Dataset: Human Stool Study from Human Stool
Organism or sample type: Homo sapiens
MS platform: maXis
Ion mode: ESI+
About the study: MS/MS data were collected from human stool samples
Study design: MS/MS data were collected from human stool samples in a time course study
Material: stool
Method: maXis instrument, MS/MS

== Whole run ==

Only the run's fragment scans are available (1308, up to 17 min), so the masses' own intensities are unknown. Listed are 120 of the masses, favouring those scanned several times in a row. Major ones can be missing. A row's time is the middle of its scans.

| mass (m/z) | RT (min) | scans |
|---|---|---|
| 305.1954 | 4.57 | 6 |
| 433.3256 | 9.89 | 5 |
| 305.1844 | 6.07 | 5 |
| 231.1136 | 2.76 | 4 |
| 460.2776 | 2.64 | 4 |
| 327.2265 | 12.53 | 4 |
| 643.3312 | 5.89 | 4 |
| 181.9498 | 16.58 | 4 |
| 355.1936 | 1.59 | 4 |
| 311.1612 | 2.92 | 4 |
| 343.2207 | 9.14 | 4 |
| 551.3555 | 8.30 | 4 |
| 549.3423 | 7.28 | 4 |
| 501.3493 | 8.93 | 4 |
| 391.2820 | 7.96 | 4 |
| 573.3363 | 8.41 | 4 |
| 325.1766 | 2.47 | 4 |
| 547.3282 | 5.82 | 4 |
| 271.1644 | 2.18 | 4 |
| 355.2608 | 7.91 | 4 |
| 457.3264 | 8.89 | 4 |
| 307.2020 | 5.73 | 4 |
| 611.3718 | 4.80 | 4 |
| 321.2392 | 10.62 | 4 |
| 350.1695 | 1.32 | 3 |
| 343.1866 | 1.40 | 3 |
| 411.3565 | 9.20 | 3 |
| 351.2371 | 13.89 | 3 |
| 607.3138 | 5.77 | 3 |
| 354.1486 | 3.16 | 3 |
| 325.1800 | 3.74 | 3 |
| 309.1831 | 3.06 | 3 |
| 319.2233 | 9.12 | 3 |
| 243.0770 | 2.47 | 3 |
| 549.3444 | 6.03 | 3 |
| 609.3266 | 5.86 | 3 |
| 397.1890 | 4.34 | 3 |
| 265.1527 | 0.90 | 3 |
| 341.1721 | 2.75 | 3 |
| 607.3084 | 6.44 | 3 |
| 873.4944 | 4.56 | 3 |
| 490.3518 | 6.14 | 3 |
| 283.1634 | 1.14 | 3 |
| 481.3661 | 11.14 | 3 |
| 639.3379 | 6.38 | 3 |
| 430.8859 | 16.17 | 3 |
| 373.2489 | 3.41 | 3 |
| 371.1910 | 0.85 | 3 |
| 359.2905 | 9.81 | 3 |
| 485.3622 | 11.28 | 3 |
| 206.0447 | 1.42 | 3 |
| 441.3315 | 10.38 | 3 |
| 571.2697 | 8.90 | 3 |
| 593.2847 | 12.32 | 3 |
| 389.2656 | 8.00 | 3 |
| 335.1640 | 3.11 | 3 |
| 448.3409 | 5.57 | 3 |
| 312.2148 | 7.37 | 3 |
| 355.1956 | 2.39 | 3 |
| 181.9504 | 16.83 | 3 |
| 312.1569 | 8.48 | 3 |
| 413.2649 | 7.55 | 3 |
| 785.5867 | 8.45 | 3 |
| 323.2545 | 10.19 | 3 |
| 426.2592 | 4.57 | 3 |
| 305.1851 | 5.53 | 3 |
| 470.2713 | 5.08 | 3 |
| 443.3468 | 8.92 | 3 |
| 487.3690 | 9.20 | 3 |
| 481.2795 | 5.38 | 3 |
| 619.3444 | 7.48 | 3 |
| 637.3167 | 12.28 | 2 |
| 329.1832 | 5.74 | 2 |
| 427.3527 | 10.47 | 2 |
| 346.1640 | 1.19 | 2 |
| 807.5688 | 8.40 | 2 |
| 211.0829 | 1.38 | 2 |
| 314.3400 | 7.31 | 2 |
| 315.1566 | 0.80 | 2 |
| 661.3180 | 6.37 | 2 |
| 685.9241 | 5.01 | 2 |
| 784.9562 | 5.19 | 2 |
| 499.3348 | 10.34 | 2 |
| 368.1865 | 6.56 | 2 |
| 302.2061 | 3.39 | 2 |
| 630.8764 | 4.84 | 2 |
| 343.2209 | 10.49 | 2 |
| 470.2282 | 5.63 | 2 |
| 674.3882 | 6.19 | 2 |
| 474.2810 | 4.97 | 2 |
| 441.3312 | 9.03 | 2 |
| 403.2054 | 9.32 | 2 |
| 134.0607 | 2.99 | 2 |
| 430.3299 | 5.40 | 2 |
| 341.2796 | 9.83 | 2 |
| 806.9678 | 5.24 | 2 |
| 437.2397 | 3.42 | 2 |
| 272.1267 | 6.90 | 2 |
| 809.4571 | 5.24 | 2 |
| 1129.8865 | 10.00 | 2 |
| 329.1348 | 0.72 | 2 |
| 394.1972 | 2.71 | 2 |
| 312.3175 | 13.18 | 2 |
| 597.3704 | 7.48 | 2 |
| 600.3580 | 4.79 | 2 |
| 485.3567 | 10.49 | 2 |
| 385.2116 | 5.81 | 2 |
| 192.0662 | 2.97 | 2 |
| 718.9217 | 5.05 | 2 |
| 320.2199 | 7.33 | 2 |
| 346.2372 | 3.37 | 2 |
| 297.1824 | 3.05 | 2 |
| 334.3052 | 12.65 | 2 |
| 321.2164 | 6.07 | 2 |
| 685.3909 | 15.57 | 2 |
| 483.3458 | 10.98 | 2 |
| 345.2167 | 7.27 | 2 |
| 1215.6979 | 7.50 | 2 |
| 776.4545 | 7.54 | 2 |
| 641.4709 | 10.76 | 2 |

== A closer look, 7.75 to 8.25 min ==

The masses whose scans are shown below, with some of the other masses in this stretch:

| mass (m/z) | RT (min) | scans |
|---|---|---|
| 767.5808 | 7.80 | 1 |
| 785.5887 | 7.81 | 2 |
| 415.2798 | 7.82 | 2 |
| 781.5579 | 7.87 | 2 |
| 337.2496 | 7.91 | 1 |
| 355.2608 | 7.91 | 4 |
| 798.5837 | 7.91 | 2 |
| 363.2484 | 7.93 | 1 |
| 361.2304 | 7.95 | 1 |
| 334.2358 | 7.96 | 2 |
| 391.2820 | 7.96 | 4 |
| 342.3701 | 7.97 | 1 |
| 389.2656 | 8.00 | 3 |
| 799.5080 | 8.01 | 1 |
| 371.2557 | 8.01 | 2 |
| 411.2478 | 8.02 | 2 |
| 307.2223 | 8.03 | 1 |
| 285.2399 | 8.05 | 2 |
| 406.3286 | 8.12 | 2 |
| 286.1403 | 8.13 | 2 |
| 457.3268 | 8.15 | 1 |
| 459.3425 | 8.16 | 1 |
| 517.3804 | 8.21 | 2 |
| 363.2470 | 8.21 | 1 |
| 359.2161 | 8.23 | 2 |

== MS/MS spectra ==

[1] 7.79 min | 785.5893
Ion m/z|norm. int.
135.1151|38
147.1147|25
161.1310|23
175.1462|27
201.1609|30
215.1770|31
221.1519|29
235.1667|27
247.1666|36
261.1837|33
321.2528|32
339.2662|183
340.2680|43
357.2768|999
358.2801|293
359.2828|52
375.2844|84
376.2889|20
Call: Composition C48H81O8+; not identified further. (p = 1.00).
Peaks:
339.2662 C24H35O+
357.2768 C24H37O2+
375.2844 C24H39O3+

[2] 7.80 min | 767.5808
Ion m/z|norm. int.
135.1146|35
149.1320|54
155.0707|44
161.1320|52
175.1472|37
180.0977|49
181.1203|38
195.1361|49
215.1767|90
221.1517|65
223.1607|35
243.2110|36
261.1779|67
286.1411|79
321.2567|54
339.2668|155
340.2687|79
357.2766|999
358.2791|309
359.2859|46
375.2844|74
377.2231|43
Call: Ion C48H79O7+, likely [M+H]+ of C48H78O7; structure open. (p = 0.88).
Peaks:
149.1320 C11H17+
161.1320 C12H17+
195.1361 C12H19O2+
215.1767 C16H23+
221.1517 C14H21O2+
321.2567 C24H33+
339.2668 C24H35O+
357.2766 C24H37O2+
375.2844 C24H39O3+
377.2231 C29H29+
Candidates for C48H78O7 [M+H]+, with the chance of each:
CC(CCC(=O)OC1CCC2(C)C(C1)CC(O)C1C2CCC2(C)C(C(C)CCC(=O)O)CCC12)C1CCC2C3C(O)CC4CC(O)CCC4(C)C3CCC12C, p=0.12
CC(CCC(=O)OC1CCC2(C)C(CCC3C2CC(O)C2(C)C(C(C)CCC(=O)O)CCC32)C1)C1CCC2C3CCC4CC(O)CCC4(C)C3CC(O)C12C, p=0.08
CC(CCC(=O)O)C1CCC2C3C(O)CC4CC(OC(=O)CCC(C)C5CCC6C7CCC8CC(O)CCC8(C)C7CC(O)C56C)CCC4(C)C3CCC12C, p=0.03
CC(CCC(=O)OC1CCC2(C)C(C1)CC(O)C1C2CCC2(C)C(C(C)CCC(=O)O)CCC12)C1CCC2C3CC(O)C4CC(O)CCC4(C)C3CCC12C, p=0.03
CC(CCC(=O)OC1CC2CC(O)CCC2(C)C2CCC3(C)C(C(C)CCC(=O)O)CCC3C12)C1CCC2C3C(O)CC4CC(O)CCC4(C)C3CCC12C, p=0.03
not listed, p=0.71

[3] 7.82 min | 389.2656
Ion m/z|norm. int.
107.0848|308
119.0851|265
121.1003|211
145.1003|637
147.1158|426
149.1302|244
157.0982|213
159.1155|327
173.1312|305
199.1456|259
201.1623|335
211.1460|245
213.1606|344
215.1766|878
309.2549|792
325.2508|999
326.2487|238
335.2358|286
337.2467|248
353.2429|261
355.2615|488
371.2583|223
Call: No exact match. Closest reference: 12-Ketolithocholic acid, CC(CCC(=O)O)C1CCC2C3CCC4CC(O)CCC4(C)C3CC(=O)C12C ([M+H-H2O]+ 373.2737), shifted by +15.9949 (+O). That gives C24H37O4+. Treat the relationship as a lead only.
Peaks:
107.0848 C8H11+
119.0851 C9H11+
121.1003 C9H13+
145.1003 C11H13+
147.1158 C11H15+
159.1155 C12H15+
173.1312 C13H17+
199.1456 C15H19+
201.1623 C15H21+
211.1460 C16H19+
215.1766 C16H23+
309.2549 C23H33+ loss of CH4O4
325.2508 C23H33O+ loss of CH2O2 + H2O
335.2358 C24H31O+ loss of 3 H2O
353.2429 C24H33O2+ loss of 2 H2O

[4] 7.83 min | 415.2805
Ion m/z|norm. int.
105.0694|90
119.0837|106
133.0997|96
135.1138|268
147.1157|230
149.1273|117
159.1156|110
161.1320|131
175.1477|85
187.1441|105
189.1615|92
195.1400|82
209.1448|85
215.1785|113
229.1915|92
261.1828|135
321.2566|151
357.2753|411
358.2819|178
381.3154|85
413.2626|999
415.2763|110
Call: Composition C24H40NaO4+; not identified further. (p = 1.00).
Peaks:
105.0694 C8H9+
119.0837 C9H11+
133.0997 C10H13+
147.1157 C11H15+
159.1156 C12H15+
161.1320 C12H17+
175.1477 C13H19+
189.1615 C14H21+
215.1785 C16H23+
261.1828 C17H25O2+
321.2566 C24H33+
415.2763 precursor

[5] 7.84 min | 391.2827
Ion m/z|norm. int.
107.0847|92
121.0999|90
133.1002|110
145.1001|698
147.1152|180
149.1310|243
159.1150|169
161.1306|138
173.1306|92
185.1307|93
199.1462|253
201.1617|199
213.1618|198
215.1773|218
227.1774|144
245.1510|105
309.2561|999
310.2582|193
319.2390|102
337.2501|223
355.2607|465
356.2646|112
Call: C24H38O4, seen as [M+H]+. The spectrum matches 12-Ketolithocholic acid, C(=O)(O)CCC(C)C1CCC2C3CCC4CC(O)CCC4(C)C3CC(=O)C12C (MSI level 2).
Peaks:
107.0847 C8H11+
121.0999 C9H13+
133.1002 C10H13+
145.1001 C11H13+
147.1152 C11H15+
149.1310 C11H17+
159.1150 C12H15+
161.1306 C12H17+
173.1306 C13H17+
185.1307 C14H17+
199.1462 C15H19+
201.1617 C15H21+
213.1618 C16H21+
215.1773 C16H23+
227.1774 C17H23+
245.1510 C16H21O2+
309.2561 C23H33+
319.2390 C24H31+
337.2501 C24H33O+ loss of 3 H2O
355.2607 C24H35O2+ loss of 2 H2O

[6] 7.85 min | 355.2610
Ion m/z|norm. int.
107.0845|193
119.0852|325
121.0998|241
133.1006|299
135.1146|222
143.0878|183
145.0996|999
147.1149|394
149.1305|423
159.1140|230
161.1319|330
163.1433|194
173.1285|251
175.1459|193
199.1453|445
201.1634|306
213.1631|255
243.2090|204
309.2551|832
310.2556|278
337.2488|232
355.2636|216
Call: Comes out with scan 5, and together they fit one molecule, C24H38O4, as [M+H]+ there and [M+H-2H2O]+ here. That would make the ion C24H35O2+.
Peaks:
107.0845 C8H11+
119.0852 C9H11+
121.0998 C9H13+
133.1006 C10H13+
145.0996 C11H13+
147.1149 C11H15+
149.1305 C11H17+
161.1319 C12H17+
175.1459 C13H19+
199.1453 C15H19+
201.1634 C15H21+
213.1631 C16H21+
243.2090 C18H27+
309.2551 C23H33+ loss of CH2O2
337.2488 C24H33O+ loss of H2O
355.2636 precursor

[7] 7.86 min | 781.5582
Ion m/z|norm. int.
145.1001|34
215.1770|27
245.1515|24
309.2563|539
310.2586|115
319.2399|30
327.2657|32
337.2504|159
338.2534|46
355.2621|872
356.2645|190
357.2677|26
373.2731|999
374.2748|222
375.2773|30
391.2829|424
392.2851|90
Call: Composition C48H77O8+; not identified further. (p = 1.00).
Peaks:
309.2563 C23H33+
337.2504 C24H33O+
355.2621 C24H35O2+
373.2731 C24H37O3+
391.2829 C24H39O4+

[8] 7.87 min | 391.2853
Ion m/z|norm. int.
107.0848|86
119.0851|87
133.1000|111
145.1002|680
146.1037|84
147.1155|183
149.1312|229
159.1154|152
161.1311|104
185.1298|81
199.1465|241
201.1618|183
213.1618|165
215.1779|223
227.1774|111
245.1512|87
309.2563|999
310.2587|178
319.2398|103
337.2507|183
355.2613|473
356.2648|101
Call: [M+H]+ of C24H38O4; best candidate, uncertain: 12-Ketolithocholic acid, CC(CCC(=O)O)C1CCC2C3CCC4CC(O)CCC4(C)C3CC(=O)C12C. (p = 0.56). Likely class: Steroids and steroid derivatives.
Peaks:
107.0848 C8H11+
119.0851 C9H11+
133.1000 C10H13+
145.1002 C11H13+
147.1155 C11H15+
149.1312 C11H17+
159.1154 C12H15+
161.1311 C12H17+
199.1465 C15H19+
201.1618 C15H21+
213.1618 C16H21+
215.1779 C16H23+
227.1774 C17H23+
245.1512 C16H21O2+
309.2563 C23H33+
319.2398 C24H31+
337.2507 C24H33O+ loss of 3 H2O
355.2613 C24H35O2+ loss of 2 H2O
Candidates for C24H38O4 [M+H]+, with the chance of each:
12-Ketolithocholic acid, CC(CCC(=O)O)C1CCC2C3CCC4CC(O)CCC4(C)C3CC(=O)C12C, p=0.56
CC(CC(O)C(=O)O)C1CCC2C3CCC4CCCCC4(C)C3CC(=O)C12C, p=0.05
7beta-Hydroxy-12-oxo-5beta-cholan-24-oic Acid, CC(CCC(=O)O)C1CCC2C3C(O)CC4CCCCC4(C)C3CC(=O)C12C, p=0.04
not listed, p=0.35

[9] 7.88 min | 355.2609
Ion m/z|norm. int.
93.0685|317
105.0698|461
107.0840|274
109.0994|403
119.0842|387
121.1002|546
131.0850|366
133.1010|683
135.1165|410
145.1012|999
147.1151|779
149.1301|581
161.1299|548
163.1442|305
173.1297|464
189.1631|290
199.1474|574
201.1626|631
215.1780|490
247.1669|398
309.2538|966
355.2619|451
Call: Appears at about the same time as scan 5, and the two masses fit one molecule, C24H38O4, as [M+H]+ there and [M+H-2H2O]+ here. The ion is then C24H35O2+.
Peaks:
93.0685 C7H9+
105.0698 C8H9+
107.0840 C8H11+
109.0994 C8H13+
119.0842 C9H11+
121.1002 C9H13+
131.0850 C10H11+
133.1010 C10H13+
135.1165 C10H15+
145.1012 C11H13+
147.1151 C11H15+
189.1631 C14H21+
199.1474 C15H19+
201.1626 C15H21+
215.1780 C16H23+
247.1669 C16H23O2+
309.2538 C23H33+ loss of CH2O2
355.2619 precursor

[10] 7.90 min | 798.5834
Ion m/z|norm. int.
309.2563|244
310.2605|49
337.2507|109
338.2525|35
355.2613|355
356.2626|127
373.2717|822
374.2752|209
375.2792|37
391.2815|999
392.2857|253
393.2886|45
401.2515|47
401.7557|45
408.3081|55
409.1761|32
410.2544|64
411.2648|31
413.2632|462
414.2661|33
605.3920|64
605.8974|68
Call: Comes out with scan 5, and together they fit one molecule, C24H38O4, as [M+H]+ there and [2M+NH4]+ here. Tentatively 12-Ketolithocholic acid, CC(CCC(=O)O)C1CCC2C3CCC4CC(O)CCC4(C)C3CC(=O)C12C or a related isomer (C24H38O4, [2M+NH4]+). Another ion of the same compound would help confirm this. (p = 0.68).
Peaks:
309.2563 C23H33+
337.2507 C24H33O+
355.2613 C24H35O2+
373.2717 C24H37O3+
391.2815 C24H39O4+
401.2515 C21H37O7+
408.3081 C24H42NO4+
413.2632 C26H37O4+

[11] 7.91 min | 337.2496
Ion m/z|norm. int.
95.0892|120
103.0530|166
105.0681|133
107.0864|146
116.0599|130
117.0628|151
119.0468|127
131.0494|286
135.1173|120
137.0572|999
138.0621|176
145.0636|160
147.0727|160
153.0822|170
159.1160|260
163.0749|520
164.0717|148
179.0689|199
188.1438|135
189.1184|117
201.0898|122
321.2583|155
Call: Low-mass fragments fit 159.1160 C12H15+, 103.0530 C8H7+. No confident formula. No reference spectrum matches.

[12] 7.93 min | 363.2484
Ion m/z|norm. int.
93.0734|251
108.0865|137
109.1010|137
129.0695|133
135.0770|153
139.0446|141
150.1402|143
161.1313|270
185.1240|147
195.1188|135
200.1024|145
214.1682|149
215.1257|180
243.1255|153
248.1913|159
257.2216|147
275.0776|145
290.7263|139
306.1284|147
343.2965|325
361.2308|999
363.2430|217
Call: Low-mass fragments fit 161.1313 C12H17+, 129.0695 C10H9+, 109.1010 C8H13+. No confident formula. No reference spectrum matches.

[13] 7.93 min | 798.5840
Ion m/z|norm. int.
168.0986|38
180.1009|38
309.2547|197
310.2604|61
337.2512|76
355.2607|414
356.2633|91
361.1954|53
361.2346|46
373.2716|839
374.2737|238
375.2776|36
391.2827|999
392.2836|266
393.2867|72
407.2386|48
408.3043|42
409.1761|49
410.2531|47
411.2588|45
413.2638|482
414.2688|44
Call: Elutes with scan 5, and the two masses fit one molecule, C24H38O4, as [M+H]+ there and [2M+NH4]+ here. Tentatively 12-Ketolithocholic acid, CC(CCC(=O)O)C1CCC2C3CCC4CC(O)CCC4(C)C3CC(=O)C12C or a related isomer (C24H38O4, [2M+NH4]+). Another ion of the same compound would help confirm this. (p = 0.54).
Peaks:
309.2547 C23H33+
337.2512 C24H33O+
355.2607 C24H35O2+
361.2346 C22H33O4+
373.2716 C24H37O3+
391.2827 C24H39O4+
407.2386 C23H35O6+
409.1761 C28H25O3+
410.2531 C22H36NO6+
413.2638 C26H37O4+

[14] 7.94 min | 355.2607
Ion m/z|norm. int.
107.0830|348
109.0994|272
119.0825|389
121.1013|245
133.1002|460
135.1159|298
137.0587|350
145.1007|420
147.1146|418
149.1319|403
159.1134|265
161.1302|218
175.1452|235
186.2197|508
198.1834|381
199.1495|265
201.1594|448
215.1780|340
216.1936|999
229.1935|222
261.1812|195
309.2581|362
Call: Elutes with scan 5, and the two masses fit one molecule, C24H38O4, as [M+H]+ there and [M+H-2H2O]+ here. That would make the ion C24H35O2+.

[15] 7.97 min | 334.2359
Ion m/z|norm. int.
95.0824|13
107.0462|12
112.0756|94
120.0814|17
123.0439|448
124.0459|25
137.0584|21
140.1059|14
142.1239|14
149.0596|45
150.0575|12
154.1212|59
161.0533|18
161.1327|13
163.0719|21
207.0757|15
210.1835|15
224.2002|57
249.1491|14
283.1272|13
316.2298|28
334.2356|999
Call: Ion C20H32NO3+, likely [M+H]+ of C20H31NO3; structure open. (p = 0.94).
Peaks:
112.0756 C6H10NO+
123.0439 C7H7O2+
137.0584 C8H9O2+
149.0596 C9H9O2+
154.1212 C9H16NO+
224.2002 C14H26NO+
334.2356 precursor
Candidates for C20H31NO3 [M+H]+, with the chance of each:
O=C(CCCCCCCCc1ccc(O)c(O)c1)N1CCCCC1 (in silico), p=0.23
not listed, p=0.77

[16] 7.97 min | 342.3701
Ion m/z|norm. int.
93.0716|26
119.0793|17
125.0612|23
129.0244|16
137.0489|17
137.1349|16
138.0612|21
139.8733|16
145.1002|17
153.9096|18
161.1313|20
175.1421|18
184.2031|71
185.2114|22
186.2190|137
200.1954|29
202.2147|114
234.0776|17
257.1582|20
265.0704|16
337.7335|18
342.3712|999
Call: Tentative composition C22H48NO+.

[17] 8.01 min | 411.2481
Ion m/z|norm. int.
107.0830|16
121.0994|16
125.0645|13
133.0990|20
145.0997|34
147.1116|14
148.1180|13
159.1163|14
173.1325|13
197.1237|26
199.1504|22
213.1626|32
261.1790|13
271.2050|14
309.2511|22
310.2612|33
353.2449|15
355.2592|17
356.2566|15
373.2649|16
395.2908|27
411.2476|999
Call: Tentative composition C24H36NaO4+.

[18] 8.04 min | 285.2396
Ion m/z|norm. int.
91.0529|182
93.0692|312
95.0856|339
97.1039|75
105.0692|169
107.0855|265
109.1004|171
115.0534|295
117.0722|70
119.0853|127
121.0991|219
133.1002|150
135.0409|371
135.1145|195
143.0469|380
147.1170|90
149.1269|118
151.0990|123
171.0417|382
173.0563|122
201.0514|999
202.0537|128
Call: Composition C17H33O3+; not identified further. A better scan would help confirm this. Some main peaks are unassigned, so the spectrum may be mixed.

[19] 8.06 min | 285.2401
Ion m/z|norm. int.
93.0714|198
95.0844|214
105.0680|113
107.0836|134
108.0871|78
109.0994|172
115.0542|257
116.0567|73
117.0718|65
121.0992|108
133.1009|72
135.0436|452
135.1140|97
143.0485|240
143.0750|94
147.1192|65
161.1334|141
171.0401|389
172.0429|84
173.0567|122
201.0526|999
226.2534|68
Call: Composition C17H33O3+; not identified further. A better scan would help confirm this. Some main peaks are unassigned, so the spectrum may be mixed.

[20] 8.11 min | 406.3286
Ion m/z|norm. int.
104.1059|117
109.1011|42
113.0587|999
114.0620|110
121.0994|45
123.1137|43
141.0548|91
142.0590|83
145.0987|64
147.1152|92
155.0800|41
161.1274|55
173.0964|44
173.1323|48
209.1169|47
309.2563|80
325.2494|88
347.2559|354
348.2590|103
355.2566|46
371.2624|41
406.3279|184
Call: Tentative composition C25H44NO3+. (p = 0.85).
Peaks:
104.1059 C5H14NO+
109.1011 C8H13+
113.0587 C6H9O2+
121.0994 C9H13+
141.0548 C7H9O3+
147.1152 C11H15+
173.1323 C13H17+
209.1169 C12H17O3+
309.2563 C23H33+
325.2494 C23H33O+
347.2559 C22H35O3+ loss of C3H9N
406.3279 precursor

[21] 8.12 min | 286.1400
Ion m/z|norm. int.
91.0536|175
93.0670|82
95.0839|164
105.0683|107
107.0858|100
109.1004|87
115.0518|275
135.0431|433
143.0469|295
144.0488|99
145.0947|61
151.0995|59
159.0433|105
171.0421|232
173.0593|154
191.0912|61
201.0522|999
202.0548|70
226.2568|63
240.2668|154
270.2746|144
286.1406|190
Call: Tentative composition C17H20NO3+. (p = 0.84). Likely class: Benzodioxoles.
Peaks:
91.0536 C7H7+
95.0839 C7H11+
105.0683 C8H9+
107.0858 C8H11+
109.1004 C8H13+
135.0431 C8H7O2+
159.0433 C10H7O2+
171.0421 C11H7O2+
173.0593 C11H9O2+
201.0522 C12H9O3+ loss of C5H11N
286.1406 precursor

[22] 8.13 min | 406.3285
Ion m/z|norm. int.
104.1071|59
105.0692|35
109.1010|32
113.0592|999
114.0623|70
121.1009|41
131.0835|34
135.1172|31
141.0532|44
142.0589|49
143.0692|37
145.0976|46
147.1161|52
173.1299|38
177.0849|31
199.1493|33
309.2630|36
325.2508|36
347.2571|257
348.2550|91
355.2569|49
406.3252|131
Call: Tentative composition C25H44NO3+. (p = 0.85).
Peaks:
104.1071 C5H14NO+
113.0592 C6H9O2+
121.1009 C9H13+
141.0532 C7H9O3+
147.1161 C11H15+
347.2571 C22H35O3+ loss of C3H9N
406.3252 precursor

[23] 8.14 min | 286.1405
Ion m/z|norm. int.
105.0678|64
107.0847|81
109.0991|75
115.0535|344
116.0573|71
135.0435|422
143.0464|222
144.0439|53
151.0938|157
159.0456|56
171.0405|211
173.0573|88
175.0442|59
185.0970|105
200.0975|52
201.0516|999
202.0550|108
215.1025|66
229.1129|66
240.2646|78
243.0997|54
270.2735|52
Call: Composition C17H20NO3+; not identified further. A better scan would help confirm this. Some main peaks are unassigned, so the spectrum may be mixed.

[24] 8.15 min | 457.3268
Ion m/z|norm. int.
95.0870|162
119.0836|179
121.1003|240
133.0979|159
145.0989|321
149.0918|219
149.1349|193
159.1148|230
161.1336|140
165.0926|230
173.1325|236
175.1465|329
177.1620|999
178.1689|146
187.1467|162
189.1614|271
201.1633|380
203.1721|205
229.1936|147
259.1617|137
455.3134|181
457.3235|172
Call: Ion C29H45O4+, likely [M+H]+ of C29H44O4; structure open. A better scan would help confirm this. (p = 0.76).
Peaks:
119.0836 C9H11+
121.1003 C9H13+
159.1148 C12H15+
173.1325 C13H17+
175.1465 C13H19+
177.1620 C13H21+
187.1467 C14H19+
189.1614 C14H21+
201.1633 C15H21+
229.1936 C17H25+
457.3235 precursor
Candidates for C29H44O4 [M+H]+, with the chance of each:
30-Norhederagenin, C=C1CCC2(C(=O)O)CCC3(C)C(=CCC4C5(C)CCC(O)C(C)(CO)C5CCC43C)C2C1, p=0.15
CC1CCCC2(C(=O)O)CCC3(C)C(=CCC4C5(C)CC(O)C(=O)C(C)(C)C5CCC43C)C12, p=0.03
not listed, p=0.82

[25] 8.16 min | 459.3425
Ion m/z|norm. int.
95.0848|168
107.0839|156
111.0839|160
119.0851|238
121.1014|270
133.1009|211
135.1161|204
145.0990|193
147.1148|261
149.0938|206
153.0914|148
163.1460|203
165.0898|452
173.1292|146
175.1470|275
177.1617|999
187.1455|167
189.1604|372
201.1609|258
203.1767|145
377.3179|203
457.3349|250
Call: Ion C29H47O4+, likely [M+H]+ of C29H46O4; structure open. (p = 0.82).
Peaks:
95.0848 C7H11+
107.0839 C8H11+
119.0851 C9H11+
121.1014 C9H13+
133.1009 C10H13+
135.1161 C10H15+
145.0990 C11H13+
147.1148 C11H15+
163.1460 C12H19+
165.0898 C10H13O2+
175.1470 C13H19+
177.1617 C13H21+
187.1455 C14H19+
203.1767 C15H23+
377.3179 C28H41+
Candidates for C29H46O4 [M+H]+, with the chance of each:
CC1CCC2(C(=O)O)CCC3(C)C(=CCC4C5(C)CC(O)C(O)C(C)(C)C5CCC43C)C2C1, p=0.05
Platanic acid, CC(=O)C1CCC2(C(=O)O)CCC3(C)C(CCC4C5(C)CCC(O)C(C)(C)C5CCC43C)C12, p=0.04
CC(C)C1CCC2(C)C(CC=C3C4C(C)C(C)CCC4(C(=O)O)CCC32C)C1(C)CC(=O)O, p=0.03
Gypsogenin, CC1(C)CCC2(C(=O)O)CCC3(C)C(=CCC4C5(C)CCC(O)C(C)(O)C5CCC43C)C2C1, p=0.03
not listed, p=0.85

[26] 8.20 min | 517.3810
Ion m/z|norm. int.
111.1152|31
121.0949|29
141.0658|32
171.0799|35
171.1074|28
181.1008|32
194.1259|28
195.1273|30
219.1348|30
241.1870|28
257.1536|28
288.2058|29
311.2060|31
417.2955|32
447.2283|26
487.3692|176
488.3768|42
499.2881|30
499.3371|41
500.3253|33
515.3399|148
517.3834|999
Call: Neutral losses: CH2O to 487.3692. Low-mass fragments fit 111.1152 C8H15+. No confident formula. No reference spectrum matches.

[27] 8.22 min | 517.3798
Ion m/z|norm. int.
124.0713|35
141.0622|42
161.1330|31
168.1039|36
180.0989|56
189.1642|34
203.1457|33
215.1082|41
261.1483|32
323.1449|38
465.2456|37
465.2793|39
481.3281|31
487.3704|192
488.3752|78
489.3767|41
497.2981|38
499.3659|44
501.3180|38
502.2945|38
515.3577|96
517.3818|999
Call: Neutral losses: CH2O to 487.3704. No confident formula. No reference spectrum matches.

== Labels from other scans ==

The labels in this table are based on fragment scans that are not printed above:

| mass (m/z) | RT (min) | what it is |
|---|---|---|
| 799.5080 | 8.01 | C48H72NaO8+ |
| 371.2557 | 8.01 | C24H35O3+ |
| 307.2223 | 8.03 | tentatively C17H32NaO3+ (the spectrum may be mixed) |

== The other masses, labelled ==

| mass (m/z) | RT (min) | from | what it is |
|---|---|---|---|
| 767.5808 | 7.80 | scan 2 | probably C48H78O7 [M+H]+ |
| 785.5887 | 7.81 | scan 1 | C48H81O8+ |
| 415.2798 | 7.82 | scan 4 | C24H40NaO4+ |
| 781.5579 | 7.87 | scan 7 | C48H77O8+ |
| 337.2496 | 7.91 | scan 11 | unassigned |
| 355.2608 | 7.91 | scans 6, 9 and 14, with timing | probably [M+H-2H2O]+ of the molecule that gives 391.2820 (putatively 12-Ketolithocholic acid) |
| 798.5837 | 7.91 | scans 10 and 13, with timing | probably [2M+NH4]+ of the molecule that gives 391.2820 (putatively 12-Ketolithocholic acid) |
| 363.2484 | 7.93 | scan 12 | unassigned |
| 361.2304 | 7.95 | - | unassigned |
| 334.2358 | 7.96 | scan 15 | probably C20H31NO3 [M+H]+ |
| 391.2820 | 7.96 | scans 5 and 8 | putatively 12-Ketolithocholic acid, C24H38O4 [M+H]+ |
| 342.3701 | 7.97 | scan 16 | tentatively C22H48NO+ |
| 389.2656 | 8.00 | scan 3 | C24H37O4+ |
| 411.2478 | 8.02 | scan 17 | tentatively C24H36NaO4+ |
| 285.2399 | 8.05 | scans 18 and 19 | probably C17H33O3+ (the spectrum may be mixed) |
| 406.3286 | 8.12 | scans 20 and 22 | tentatively C25H44NO3+ |
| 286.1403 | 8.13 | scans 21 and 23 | tentatively C17H20NO3+ |
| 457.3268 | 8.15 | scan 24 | probably C29H44O4 [M+H]+ |
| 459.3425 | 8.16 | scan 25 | probably C29H46O4 [M+H]+ |
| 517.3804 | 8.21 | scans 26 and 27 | unassigned |
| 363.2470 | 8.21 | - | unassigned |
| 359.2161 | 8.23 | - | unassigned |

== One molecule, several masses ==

- At 7.96 min, 3 masses probably come from one molecule, putatively 12-Ketolithocholic acid (C24H38O4): 391.2820 [M+H]+, 355.2608 [M+H-2H2O]+ and 798.5837 [2M+NH4]+.